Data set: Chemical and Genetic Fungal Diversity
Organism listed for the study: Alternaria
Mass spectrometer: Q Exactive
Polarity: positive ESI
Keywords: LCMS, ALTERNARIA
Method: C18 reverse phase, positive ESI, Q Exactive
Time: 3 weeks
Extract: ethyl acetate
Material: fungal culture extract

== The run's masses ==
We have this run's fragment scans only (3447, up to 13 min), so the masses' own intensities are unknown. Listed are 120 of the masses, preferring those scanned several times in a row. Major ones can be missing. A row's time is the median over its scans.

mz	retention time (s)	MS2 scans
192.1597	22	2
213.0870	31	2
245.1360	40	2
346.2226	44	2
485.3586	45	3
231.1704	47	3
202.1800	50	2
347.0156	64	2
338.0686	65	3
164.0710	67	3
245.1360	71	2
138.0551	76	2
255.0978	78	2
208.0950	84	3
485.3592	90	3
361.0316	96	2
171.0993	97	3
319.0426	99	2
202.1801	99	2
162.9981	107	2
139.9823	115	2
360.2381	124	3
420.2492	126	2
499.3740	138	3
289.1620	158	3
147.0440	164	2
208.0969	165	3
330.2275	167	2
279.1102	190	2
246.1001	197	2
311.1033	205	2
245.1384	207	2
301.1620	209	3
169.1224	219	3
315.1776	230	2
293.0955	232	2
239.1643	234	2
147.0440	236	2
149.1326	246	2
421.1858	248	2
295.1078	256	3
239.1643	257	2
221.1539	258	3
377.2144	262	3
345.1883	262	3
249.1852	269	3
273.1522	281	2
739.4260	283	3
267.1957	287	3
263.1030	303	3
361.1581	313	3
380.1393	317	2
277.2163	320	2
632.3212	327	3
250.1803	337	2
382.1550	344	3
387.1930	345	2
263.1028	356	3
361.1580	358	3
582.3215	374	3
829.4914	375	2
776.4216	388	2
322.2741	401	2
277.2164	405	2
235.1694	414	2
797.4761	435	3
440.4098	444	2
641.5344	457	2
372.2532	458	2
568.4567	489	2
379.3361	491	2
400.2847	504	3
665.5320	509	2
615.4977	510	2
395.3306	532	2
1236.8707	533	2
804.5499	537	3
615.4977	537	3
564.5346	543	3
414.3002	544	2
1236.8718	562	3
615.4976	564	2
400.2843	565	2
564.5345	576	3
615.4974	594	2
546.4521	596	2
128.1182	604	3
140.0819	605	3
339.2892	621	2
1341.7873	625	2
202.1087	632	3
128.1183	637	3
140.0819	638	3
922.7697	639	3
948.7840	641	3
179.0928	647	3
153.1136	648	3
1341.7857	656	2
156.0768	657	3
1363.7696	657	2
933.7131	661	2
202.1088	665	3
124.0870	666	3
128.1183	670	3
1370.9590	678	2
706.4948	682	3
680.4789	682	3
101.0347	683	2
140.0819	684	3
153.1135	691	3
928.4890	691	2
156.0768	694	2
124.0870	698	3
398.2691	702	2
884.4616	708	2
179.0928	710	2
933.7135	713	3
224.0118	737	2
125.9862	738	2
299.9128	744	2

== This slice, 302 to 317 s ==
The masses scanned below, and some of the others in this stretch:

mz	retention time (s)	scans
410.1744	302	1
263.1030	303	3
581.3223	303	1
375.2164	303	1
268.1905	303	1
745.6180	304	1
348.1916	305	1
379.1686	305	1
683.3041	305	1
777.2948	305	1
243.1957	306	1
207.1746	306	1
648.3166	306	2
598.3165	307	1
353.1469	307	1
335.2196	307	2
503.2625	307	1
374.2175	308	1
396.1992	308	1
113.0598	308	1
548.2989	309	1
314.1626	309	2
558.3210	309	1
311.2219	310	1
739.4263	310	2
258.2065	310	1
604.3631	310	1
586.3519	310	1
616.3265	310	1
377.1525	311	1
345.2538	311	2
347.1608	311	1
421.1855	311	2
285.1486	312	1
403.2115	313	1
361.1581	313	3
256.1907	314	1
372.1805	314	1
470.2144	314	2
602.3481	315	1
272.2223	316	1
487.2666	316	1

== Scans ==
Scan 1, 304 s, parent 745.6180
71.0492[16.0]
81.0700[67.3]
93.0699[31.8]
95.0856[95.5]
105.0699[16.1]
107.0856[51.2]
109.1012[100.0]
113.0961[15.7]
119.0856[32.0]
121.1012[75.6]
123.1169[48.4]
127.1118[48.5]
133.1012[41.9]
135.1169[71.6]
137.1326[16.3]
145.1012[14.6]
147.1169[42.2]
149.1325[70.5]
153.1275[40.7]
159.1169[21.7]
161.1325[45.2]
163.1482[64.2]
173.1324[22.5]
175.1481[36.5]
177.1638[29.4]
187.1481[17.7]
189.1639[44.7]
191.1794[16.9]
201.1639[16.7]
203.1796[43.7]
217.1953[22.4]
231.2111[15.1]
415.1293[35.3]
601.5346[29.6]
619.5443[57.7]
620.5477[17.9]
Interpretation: Tentative formulas, best first: C43H85O9+, score 0.37. By mass alone: 173.1324 C13H17+, 163.1482 C12H19+, 161.1325 C12H17+, 159.1169 C12H15+, 153.1275 C10H17O+, 149.1325 C11H17+, 147.1169 C11H15+, 145.1012 C11H13+, 137.1326 C10H17+, 135.1169 C10H15+, 133.1012 C10H13+, 127.1118 C8H15O+, 123.1169 C9H15+, 121.1012 C9H13+, 119.0856 C9H11+, 113.0961 C7H13O+, 109.1012 C8H13+, 107.0856 C8H11+, 105.0699 C8H9+, 95.0856 C7H11+, 93.0699 C7H9+, 81.0700 C6H9+, 71.0492 C4H7O+.

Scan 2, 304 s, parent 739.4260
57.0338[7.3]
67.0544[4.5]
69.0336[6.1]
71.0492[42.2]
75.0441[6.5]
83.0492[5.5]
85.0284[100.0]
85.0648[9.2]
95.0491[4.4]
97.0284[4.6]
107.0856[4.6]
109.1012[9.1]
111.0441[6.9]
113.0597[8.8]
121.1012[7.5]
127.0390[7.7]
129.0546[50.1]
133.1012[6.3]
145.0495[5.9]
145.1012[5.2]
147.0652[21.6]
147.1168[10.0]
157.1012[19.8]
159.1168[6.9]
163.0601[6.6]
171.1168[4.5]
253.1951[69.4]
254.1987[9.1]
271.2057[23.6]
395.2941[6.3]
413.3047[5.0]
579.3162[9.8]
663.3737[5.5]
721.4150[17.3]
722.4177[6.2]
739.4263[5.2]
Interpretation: [M+H]+ of C39H62O13; a weak lead is CC1OC(OC2C(OC3CCC4(C)C(=CCC5C4CCC4(C)C5CC5OC6(CCC(CO)CO6)C(C)C54)C3)OC(CO)C(O)C2O)C(O)C(O)C1O or something close to it. Estimated probability 0.52.
Assigned peaks: 57.0338 C3H5O+ | 67.0544 C5H7+ | 69.0336 C4H5O+ | 71.0492 C4H7O+ | 75.0441 C3H7O2+ | 83.0492 C5H7O+ | 85.0284 C4H5O2+ | 85.0648 C5H9O+ | 95.0491 C6H7O+ | 97.0284 C5H5O2+ | 107.0856 C8H11+ | 109.1012 C8H13+ | 111.0441 C6H7O2+ | 113.0597 C6H9O2+ | 121.1012 C9H13+ | 127.0390 C6H7O3+ | 129.0546 C6H9O3+ | 133.1012 C10H13+ | 145.0495 C6H9O4+ | 145.1012 C11H13+ | 147.0652 C6H11O4+ | 147.1168 C11H15+ | 157.1012 C12H13+ | 159.1168 C12H15+ | 163.0601 C6H11O5+ | 171.1168 C13H15+ | 253.1951 C19H25+ | 271.2057 C19H27O+ | 395.2941 C27H39O2+ | 413.3047 C27H41O3+ | 579.3162 C31H47O10+ | 663.3737 C36H55O11+ loss of C3H8O2 | 721.4150 C39H61O12+ loss of H2O | 739.4263 C39H63O13+ (precursor)

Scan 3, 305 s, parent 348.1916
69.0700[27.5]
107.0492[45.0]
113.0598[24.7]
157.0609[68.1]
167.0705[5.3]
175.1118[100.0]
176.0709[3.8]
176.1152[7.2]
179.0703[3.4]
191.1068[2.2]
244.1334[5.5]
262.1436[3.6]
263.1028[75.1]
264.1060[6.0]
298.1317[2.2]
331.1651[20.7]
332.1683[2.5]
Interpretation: C18H26N3O4+ fits the precursor's mass; [M+H]+ of C18H25N3O4. Structure not assigned.
Assigned peaks: 69.0700 C5H9+ | 107.0492 C7H7O+ | 113.0598 C6H9O2+ | 157.0609 C6H9N2O3+ | 167.0705 C9H11O3+ | 175.1118 C12H15O+ | 244.1334 C15H18NO2+ | 263.1028 C13H15N2O4+ loss of C5H11N | 331.1651 C18H23N2O4+ loss of NH3

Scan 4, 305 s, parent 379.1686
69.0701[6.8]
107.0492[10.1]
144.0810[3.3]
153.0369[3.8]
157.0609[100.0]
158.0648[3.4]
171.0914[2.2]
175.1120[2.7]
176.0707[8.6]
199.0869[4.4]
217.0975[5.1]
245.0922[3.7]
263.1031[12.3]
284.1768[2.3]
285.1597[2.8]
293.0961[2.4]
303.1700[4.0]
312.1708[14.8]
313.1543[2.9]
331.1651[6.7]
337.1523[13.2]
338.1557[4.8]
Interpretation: The ion is C19H27N2O4S+. This ion alone may not settle the call. Estimated probability 0.93.
Assigned peaks: 69.0701 C5H9+ | 107.0492 C7H7O+ | 157.0609 C6H9N2O3+ | 176.0707 C10H10NO2+ | 199.0869 C12H11N2O+ | 217.0975 C12H13N2O2+ | 263.1031 C13H15N2O4+ | 331.1651 C18H23N2O4+ loss of CH4S

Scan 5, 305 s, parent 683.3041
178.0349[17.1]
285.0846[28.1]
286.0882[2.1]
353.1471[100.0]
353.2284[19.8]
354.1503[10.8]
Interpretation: Not annotated.

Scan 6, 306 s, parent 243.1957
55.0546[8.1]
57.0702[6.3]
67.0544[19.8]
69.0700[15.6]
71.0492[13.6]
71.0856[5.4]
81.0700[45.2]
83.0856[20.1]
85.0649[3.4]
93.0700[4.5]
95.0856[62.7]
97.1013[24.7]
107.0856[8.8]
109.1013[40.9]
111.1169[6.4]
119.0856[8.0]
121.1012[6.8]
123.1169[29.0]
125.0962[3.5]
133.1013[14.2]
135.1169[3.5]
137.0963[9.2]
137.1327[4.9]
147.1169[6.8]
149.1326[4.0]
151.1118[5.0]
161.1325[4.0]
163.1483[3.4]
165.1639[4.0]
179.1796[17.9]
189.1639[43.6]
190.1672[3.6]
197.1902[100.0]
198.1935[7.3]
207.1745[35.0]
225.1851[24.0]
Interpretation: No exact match. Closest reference: 8-hydroxy-8-(3-octyloxiran-2-yl)octanoic acid, CCCCCCCCC1OC1C(O)CCCCCCC(=O)O ([M+H-H2O]+ 297.2424), shifted by -54.0470 (-C4H6). That gives C14H27O3+. The link is tentative.
Assigned peaks: 55.0546 C4H7+ | 57.0702 C4H9+ | 67.0544 C5H7+ | 69.0700 C5H9+ | 71.0492 C4H7O+ | 71.0856 C5H11+ | 81.0700 C6H9+ | 83.0856 C6H11+ | 85.0649 C5H9O+ | 93.0700 C7H9+ | 95.0856 C7H11+ | 97.1013 C7H13+ | 107.0856 C8H11+ | 109.1013 C8H13+ | 119.0856 C9H11+ | 121.1012 C9H13+ | 123.1169 C9H15+ | 125.0962 C8H13O+ | 137.1327 C10H17+ | 147.1169 C11H15+ | 149.1326 C11H17+ | 161.1325 C12H17+ | 179.1796 C13H23+ loss of CH2O2 + H2O | 189.1639 C14H21+ loss of 3 H2O | 197.1902 C13H25O+ loss of CH2O2 | 207.1745 C14H23O+ loss of 2 H2O | 225.1851 C14H25O2+ loss of H2O

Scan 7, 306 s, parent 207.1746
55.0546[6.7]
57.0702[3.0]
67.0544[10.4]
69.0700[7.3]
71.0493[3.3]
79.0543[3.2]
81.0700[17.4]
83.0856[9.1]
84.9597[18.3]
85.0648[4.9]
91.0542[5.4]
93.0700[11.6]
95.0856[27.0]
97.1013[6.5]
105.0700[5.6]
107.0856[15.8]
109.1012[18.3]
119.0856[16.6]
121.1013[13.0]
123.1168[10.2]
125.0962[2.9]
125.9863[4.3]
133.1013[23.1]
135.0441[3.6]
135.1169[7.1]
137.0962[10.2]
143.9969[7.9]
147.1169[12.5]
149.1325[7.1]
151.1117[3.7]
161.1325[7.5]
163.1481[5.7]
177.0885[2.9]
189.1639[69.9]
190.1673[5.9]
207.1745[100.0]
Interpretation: The ion is C14H23O+. Estimated probability 1.00.
Assigned peaks: 55.0546 C4H7+ | 57.0702 C4H9+ | 67.0544 C5H7+ | 69.0700 C5H9+ | 71.0493 C4H7O+ | 79.0543 C6H7+ | 81.0700 C6H9+ | 83.0856 C6H11+ | 85.0648 C5H9O+ | 91.0542 C7H7+ | 93.0700 C7H9+ | 95.0856 C7H11+ | 97.1013 C7H13+ | 105.0700 C8H9+ | 107.0856 C8H11+ | 109.1012 C8H13+ loss of C6H10O | 119.0856 C9H11+ loss of C5H12O | 121.1013 C9H13+ loss of C5H10O | 123.1168 C9H15+ loss of C5H8O | 125.0962 C8H13O+ loss of C6H10 | 133.1013 C10H13+ loss of C4H10O | 135.1169 C10H15+ loss of C4H8O | 137.0962 C9H13O+ loss of C5H10 | 147.1169 C11H15+ loss of C3H8O | 149.1325 C11H17+ loss of C3H6O | 151.1117 C10H15O+ loss of C4H8 | 161.1325 C12H17+ loss of C2H6O | 163.1481 C12H19+ loss of C2H4O | 189.1639 C14H21+ loss of H2O | 207.1745 C14H23O+ (precursor)

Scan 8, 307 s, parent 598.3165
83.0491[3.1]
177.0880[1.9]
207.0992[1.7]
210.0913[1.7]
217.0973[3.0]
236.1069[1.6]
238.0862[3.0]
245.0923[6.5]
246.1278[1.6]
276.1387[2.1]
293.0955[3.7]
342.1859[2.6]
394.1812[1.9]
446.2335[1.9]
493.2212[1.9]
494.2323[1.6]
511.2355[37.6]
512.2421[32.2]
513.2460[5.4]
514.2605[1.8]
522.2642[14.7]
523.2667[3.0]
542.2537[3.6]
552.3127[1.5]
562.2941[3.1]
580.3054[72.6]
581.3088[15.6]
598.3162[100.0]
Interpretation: Formula only (level 4): ion C30H41FN7O5+; adduct uncertain.
Assigned peaks: 83.0491 C5H7O+ | 217.0973 C12H13N2O2+ | 238.0862 C15H12NO2+ | 245.0923 C13H13N2O3+ | 511.2355 C27H32FN4O5+ loss of C3H9N3 | 512.2421 C25H31FN7O4+ loss of C5H10O | 542.2537 C26H33FN7O5+ loss of C4H8 | 562.2941 C30H37FN7O3+ loss of 2 H2O | 580.3054 C30H39FN7O4+ loss of H2O | 598.3162 C30H41FN7O5+ (precursor)

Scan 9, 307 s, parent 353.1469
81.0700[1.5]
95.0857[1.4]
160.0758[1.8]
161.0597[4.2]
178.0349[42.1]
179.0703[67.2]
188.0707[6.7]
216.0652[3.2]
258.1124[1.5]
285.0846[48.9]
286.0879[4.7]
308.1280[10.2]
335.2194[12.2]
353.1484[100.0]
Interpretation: Tentatively Saroclazine C, CC(C)=CCOc1ccc(CC2C(=O)N(C)C(=O)C(=O)N2C)cc1 (C18H22N2O4, [M+Na]+). This ion alone may not settle the call. Estimated probability 0.64.
Assigned peaks: 161.0597 C10H9O2+ | 178.0349 C6H7N2NaO3+• | 179.0703 C10H11O3+ | 188.0707 C11H10NO2+ | 216.0652 C12H10NO3+ | 285.0846 C13H14N2NaO4+ loss of C5H8 | 353.1484 C18H22N2NaO4+ (precursor)

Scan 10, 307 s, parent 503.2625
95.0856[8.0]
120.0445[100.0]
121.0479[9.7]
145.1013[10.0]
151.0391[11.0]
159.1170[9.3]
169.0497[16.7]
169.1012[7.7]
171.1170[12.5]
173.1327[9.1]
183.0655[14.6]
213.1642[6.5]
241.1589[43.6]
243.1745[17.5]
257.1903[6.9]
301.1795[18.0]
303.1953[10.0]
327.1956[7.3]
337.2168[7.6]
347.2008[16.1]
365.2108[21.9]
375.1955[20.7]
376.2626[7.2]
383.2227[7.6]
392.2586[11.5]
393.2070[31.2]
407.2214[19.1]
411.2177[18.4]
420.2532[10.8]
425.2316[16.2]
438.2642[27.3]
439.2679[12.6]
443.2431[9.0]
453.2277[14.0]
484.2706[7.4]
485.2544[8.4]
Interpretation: Ion formula probably C28H39O8+. A better scan would help confirm this. Estimated probability 0.69.
Assigned peaks: 95.0856 C7H11+ | 145.1013 C11H13+ | 151.0391 C8H7O3+ | 159.1170 C12H15+ | 169.0497 C8H9O4+ | 169.1012 C13H13+ | 171.1170 C13H15+ | 173.1327 C13H17+ | 183.0655 C9H11O4+ | 213.1642 C16H21+ | 241.1589 C17H21O+ | 243.1745 C17H23O+ | 257.1903 C18H25O+ | 301.1795 C19H25O3+ | 303.1953 C19H27O3+ | 327.1956 C21H27O3+ | 337.2168 C23H29O2+ | 365.2108 C24H29O3+ | 375.1955 C25H27O3+ | 383.2227 C24H31O4+ | 393.2070 C25H29O4+ | 407.2214 C26H31O4+ | 411.2177 C25H31O5+ loss of C3H8O3 | 425.2316 C26H33O5+ loss of C2H6O3 | 443.2431 C26H35O6+ loss of C2H4O2 | 453.2277 C27H33O6+ | 485.2544 C28H37O7+ loss of H2O

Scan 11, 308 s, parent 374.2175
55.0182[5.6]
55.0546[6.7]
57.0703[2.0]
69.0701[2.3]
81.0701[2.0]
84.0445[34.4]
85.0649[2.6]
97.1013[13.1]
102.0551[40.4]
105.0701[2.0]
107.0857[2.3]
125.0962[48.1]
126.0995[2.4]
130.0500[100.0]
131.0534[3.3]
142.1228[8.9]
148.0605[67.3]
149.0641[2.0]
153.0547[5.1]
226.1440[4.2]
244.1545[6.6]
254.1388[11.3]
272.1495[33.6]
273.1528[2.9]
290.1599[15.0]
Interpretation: Likely formula C18H31NO7 ([M+H]+, ion C18H32NO7+). Estimated probability 0.99.
Assigned peaks: 55.0182 C3H3O+ | 55.0546 C4H7+ | 84.0445 C4H6NO+ | 97.1013 C7H13+ | 102.0551 C4H8NO2+ | 125.0962 C8H13O+ | 130.0500 C5H8NO3+ | 142.1228 C8H16NO+ | 148.0605 C5H10NO4+ | 153.0547 C8H9O3+ | 226.1440 C12H20NO3+ | 244.1545 C12H22NO4+ | 254.1388 C13H20NO4+ | 272.1495 C13H22NO5+ | 290.1599 C13H24NO6+ loss of C5H8O

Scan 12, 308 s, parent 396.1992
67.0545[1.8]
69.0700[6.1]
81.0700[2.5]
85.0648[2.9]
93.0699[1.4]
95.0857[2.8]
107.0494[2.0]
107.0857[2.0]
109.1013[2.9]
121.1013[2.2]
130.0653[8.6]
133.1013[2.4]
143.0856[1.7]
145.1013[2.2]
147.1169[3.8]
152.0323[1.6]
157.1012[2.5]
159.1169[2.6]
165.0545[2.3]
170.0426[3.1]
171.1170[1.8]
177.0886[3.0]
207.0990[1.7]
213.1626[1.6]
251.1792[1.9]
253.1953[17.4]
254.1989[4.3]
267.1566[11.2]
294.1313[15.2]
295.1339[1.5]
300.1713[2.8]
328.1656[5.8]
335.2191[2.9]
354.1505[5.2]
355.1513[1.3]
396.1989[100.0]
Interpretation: Comes out with scan 11, and the two masses fit one molecule, C18H31NO7, as [M+H]+ there and [M+Na]+ here. That would make the ion C18H31NNaO7+.
Assigned peaks: 67.0545 C5H7+ | 69.0700 C5H9+ | 81.0700 C6H9+ | 85.0648 C5H9O+ | 93.0699 C7H9+ | 95.0857 C7H11+ | 107.0494 C7H7O+ | 107.0857 C8H11+ | 109.1013 C8H13+ | 121.1013 C9H13+ | 130.0653 C9H8N+ | 133.1013 C10H13+ | 143.0856 C11H11+ | 145.1013 C11H13+ | 147.1169 C11H15+ | 152.0323 C5H7NNaO3+ | 157.1012 C12H13+ | 159.1169 C12H15+ | 165.0545 C9H9O3+ | 170.0426 C5H9NNaO4+ | 171.1170 C13H15+ | 177.0886 C9H14NaO2+ | 207.0990 C10H16NaO3+ | 267.1566 C13H24NaO4+ | 294.1313 C13H21NNaO5+ | 396.1989 C18H31NNaO7+ (precursor)

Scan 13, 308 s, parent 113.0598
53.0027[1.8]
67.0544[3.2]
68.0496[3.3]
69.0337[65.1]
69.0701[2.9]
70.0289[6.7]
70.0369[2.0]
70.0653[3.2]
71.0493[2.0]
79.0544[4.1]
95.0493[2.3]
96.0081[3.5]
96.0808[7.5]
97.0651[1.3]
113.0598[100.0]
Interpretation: Tentatively (Hydroxyethyl)methacrylate, C=C(C)C(=O)OCCO (C6H10O3, [M+H-H2O]+). Estimated probability 0.67.
Possible structures for C6H10O3 [M+H-H2O]+ (probability): (Hydroxyethyl)methacrylate, C=C(C)C(=O)OCCO: 0.67 | not listed: 0.33
Assigned peaks: 67.0544 C5H7+ loss of CH2O2 | 69.0337 C4H5O+ loss of C2H4O | 69.0701 C5H9+ loss of CO2 | 113.0598 C6H9O2+ (precursor)

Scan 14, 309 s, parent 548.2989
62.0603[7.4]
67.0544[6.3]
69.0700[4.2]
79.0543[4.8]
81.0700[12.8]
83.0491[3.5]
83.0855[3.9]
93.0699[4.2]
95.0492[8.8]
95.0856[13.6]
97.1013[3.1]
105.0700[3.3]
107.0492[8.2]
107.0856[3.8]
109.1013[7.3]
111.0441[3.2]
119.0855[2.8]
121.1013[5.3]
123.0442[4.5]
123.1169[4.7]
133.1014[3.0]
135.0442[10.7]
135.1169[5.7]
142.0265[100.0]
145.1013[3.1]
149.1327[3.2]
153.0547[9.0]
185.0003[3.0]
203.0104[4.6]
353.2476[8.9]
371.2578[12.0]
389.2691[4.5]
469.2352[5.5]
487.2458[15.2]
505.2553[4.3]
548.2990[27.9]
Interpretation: Likely AKML D, CC1CCCC=CCCCCCCCCC(O)C(O)C2OC2C(OP(=O)(O)OCCN)CC=CC(=O)O1 (C26H46NO9P, [M+H]+). Estimated probability 0.73.
Possible structures for C26H46NO9P [M+H]+ (probability): AKML D, CC1CCCC=CCCCCCCCCC(O)C(O)C2OC2C(OP(=O)(O)OCCN)CC=CC(=O)O1: 0.73 | not listed: 0.27
Assigned peaks: 62.0603 C2H8NO+ | 67.0544 C5H7+ | 69.0700 C5H9+ | 79.0543 C6H7+ | 81.0700 C6H9+ | 93.0699 C7H9+ | 95.0492 C6H7O+ | 95.0856 C7H11+ | 107.0492 C7H7O+ | 109.1013 C8H13+ | 121.1013 C9H13+ | 123.0442 C7H7O2+ | 123.1169 C9H15+ | 135.0442 C8H7O2+ | 135.1169 C10H15+ | 142.0265 C2H9NO4P+ | 153.0547 C8H9O3+ | 203.0104 C7H8O5P+ | 353.2476 C24H33O2+ | 371.2578 C24H35O3+ | 389.2691 C24H37O4+ | 469.2352 C24H38O7P+ | 487.2458 C24H40O8P+ loss of C2H7NO | 505.2553 C24H42O9P+ loss of C2H5N | 548.2990 C26H47NO9P+ (precursor)

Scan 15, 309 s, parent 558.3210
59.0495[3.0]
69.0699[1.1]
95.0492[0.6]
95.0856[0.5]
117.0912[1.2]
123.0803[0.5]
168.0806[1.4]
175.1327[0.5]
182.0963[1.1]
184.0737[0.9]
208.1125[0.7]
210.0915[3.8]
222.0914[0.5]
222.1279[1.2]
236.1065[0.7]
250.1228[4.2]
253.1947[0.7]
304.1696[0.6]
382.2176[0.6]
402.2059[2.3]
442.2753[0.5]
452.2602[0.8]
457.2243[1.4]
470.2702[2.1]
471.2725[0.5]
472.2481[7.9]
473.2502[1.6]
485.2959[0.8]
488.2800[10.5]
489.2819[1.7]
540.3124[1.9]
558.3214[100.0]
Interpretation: Tentative formulas, best first: C35H44NO5+, score 0.80. Assuming C35H44NO5+: assigned product ions: 540.3124 C35H42NO4+, 488.2800 C31H38NO4+, 472.2481 C30H34NO4+, 470.2702 C31H36NO3+, 442.2753 C30H36NO2+, 402.2059 C26H28NO3+, 382.2176 C27H28NO+, 304.1696 C21H22NO+, 253.1947 C19H25+, 250.1228 C17H16NO+, 236.1065 C16H14NO+, 222.1279 C16H16N+, 222.0914 C15H12NO+, 210.0915 C14H12NO+, 208.1125 C15H14N+, 182.0963 C13H12N+, 175.1327 C9H19O3+, 168.0806 C12H10N+, 123.0803 C8H11O+, 117.0912 C6H13O2+, 95.0856 C7H11+, 95.0492 C6H7O+, 69.0699 C5H9+, 59.0495 C3H7O+.

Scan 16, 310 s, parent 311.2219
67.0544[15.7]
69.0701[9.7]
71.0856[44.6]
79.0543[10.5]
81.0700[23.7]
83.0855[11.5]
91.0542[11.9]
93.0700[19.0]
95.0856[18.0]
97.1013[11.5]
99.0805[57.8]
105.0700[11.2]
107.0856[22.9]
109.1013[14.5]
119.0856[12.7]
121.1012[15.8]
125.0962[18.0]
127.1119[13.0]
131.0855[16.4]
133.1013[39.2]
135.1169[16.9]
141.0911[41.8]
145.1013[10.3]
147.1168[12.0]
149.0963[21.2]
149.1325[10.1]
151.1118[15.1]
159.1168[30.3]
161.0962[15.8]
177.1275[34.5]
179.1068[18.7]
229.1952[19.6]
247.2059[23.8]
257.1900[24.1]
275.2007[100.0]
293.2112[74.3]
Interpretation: The ion is C18H31O4+. Estimated probability 1.00.
Assigned peaks: 67.0544 C5H7+ | 69.0701 C5H9+ | 71.0856 C5H11+ | 79.0543 C6H7+ | 81.0700 C6H9+ | 83.0855 C6H11+ | 91.0542 C7H7+ | 93.0700 C7H9+ | 95.0856 C7H11+ | 97.1013 C7H13+ | 99.0805 C6H11O+ | 105.0700 C8H9+ | 107.0856 C8H11+ | 109.1013 C8H13+ | 119.0856 C9H11+ | 121.1012 C9H13+ | 125.0962 C8H13O+ | 127.1119 C8H15O+ | 131.0855 C10H11+ | 133.1013 C10H13+ | 135.1169 C10H15+ | 141.0911 C8H13O2+ | 145.1013 C11H13+ | 147.1168 C11H15+ | 149.0963 C10H13O+ | 149.1325 C11H17+ | 151.1118 C10H15O+ | 159.1168 C12H15+ | 161.0962 C11H13O+ | 177.1275 C12H17O+ | 179.1068 C11H15O2+ | 229.1952 C17H25+ | 247.2059 C17H27O+ loss of CH2O2 + H2O | 257.1900 C18H25O+ loss of 3 H2O | 275.2007 C18H27O2+ loss of 2 H2O | 293.2112 C18H29O3+ loss of H2O

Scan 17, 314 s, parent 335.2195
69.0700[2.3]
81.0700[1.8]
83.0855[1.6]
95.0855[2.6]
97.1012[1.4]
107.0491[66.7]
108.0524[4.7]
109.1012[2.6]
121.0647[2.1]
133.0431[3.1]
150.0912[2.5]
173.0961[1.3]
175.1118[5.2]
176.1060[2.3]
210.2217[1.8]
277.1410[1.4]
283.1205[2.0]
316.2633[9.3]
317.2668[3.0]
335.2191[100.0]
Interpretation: Likely formula C18H32O4 ([M+Na]+, ion C18H32NaO4+). A better scan would help confirm this. Estimated probability 0.86.
Assigned peaks: 107.0491 C7H7O+ | 175.1118 C12H15O+ | 335.2191 C18H32NaO4+ (precursor)

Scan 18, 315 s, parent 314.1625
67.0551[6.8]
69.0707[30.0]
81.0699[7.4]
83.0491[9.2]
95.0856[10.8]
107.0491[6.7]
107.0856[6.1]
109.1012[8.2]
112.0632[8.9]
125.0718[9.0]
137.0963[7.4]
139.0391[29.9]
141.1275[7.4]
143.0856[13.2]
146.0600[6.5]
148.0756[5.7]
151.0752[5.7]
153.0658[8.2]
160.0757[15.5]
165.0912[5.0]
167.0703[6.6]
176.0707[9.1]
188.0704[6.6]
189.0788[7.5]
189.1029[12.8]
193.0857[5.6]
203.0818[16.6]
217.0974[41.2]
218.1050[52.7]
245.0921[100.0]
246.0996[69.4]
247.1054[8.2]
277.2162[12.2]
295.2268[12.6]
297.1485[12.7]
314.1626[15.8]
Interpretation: Precursor loses C5H8 to 246.0996. By mass alone: 153.0658 C7H9N2O2+, 143.0856 C11H11+, 141.1275 C9H17O+, 137.0963 C9H13O+, 109.1012 C8H13+, 107.0856 C8H11+, 107.0491 C7H7O+, 95.0856 C7H11+, 83.0491 C5H7O+, 81.0699 C6H9+.

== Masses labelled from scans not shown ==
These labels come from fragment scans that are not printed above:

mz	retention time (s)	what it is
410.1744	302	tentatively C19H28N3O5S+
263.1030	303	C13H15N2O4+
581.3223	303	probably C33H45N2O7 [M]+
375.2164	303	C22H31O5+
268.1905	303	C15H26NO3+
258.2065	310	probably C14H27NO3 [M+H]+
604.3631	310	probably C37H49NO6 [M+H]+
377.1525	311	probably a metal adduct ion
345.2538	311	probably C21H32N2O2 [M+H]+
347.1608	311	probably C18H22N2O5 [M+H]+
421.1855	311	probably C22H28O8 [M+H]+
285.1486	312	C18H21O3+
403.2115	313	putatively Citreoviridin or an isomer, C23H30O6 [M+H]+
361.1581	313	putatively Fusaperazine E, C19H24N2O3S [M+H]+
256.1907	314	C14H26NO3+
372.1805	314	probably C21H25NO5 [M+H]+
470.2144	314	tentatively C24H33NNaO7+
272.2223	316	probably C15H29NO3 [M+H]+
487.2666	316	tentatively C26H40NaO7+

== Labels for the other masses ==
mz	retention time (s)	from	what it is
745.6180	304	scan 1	no label
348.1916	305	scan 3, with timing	probably [M+NH4]+ of the molecule that gives 353.1469 (tentatively Saroclazine C)
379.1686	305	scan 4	probably C19H27N2O4S+
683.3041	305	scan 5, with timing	probably [2M+Na]+ of the molecule that gives 353.1469 (tentatively Saroclazine C)
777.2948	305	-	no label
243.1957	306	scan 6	C14H27O3+
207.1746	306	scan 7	C14H23O+
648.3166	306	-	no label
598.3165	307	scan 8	C30H41FN7O5+
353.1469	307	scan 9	tentatively Saroclazine C, C18H22N2O4 [M+Na]+
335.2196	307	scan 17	probably C18H32O4 [M+Na]+
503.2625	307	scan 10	tentatively C28H39O8+
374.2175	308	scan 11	probably C18H31NO7 [M+H]+
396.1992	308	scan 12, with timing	probably [M+Na]+ of the molecule that gives 374.2175 (C18H31NO7)
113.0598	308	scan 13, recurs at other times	tentatively (Hydroxyethyl)methacrylate, C6H10O3 [M+H-H2O]+, usually a lab contaminant (perhaps background, or a peak's tail)
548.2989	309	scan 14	likely AKML D, C26H46NO9P [M+H]+
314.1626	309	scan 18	no label
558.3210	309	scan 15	no label
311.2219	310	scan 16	C18H31O4+
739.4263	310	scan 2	tentatively CC1OC(OC2C(OC3CCC4(C)C(=CCC5C4CCC4(C)C5CC5OC6(CCC(CO)CO6)C(C)C54)C3)OC(CO)C(O)C2O)C(O)C(O)C1O or an isomer, C39H62O13 [M+H]+
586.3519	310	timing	probably [M+H-H2O]+ of the molecule that gives 604.3631 (C37H49NO6)
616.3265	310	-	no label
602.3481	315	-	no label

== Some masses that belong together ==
- At 307 s, 3 masses probably come from one molecule, tentatively Saroclazine C (C18H22N2O4): 353.1469 [M+Na]+, 348.1916 [M+NH4]+ and 683.3041 [2M+Na]+.
- At 308 s, 2 masses probably come from one molecule, C18H31NO7: 374.2175 [M+H]+ and 396.1992 [M+Na]+.
- At 310 s, 2 masses probably come from one molecule, C37H49NO6: 604.3631 [M+H]+ and 586.3519 [M+H-H2O]+.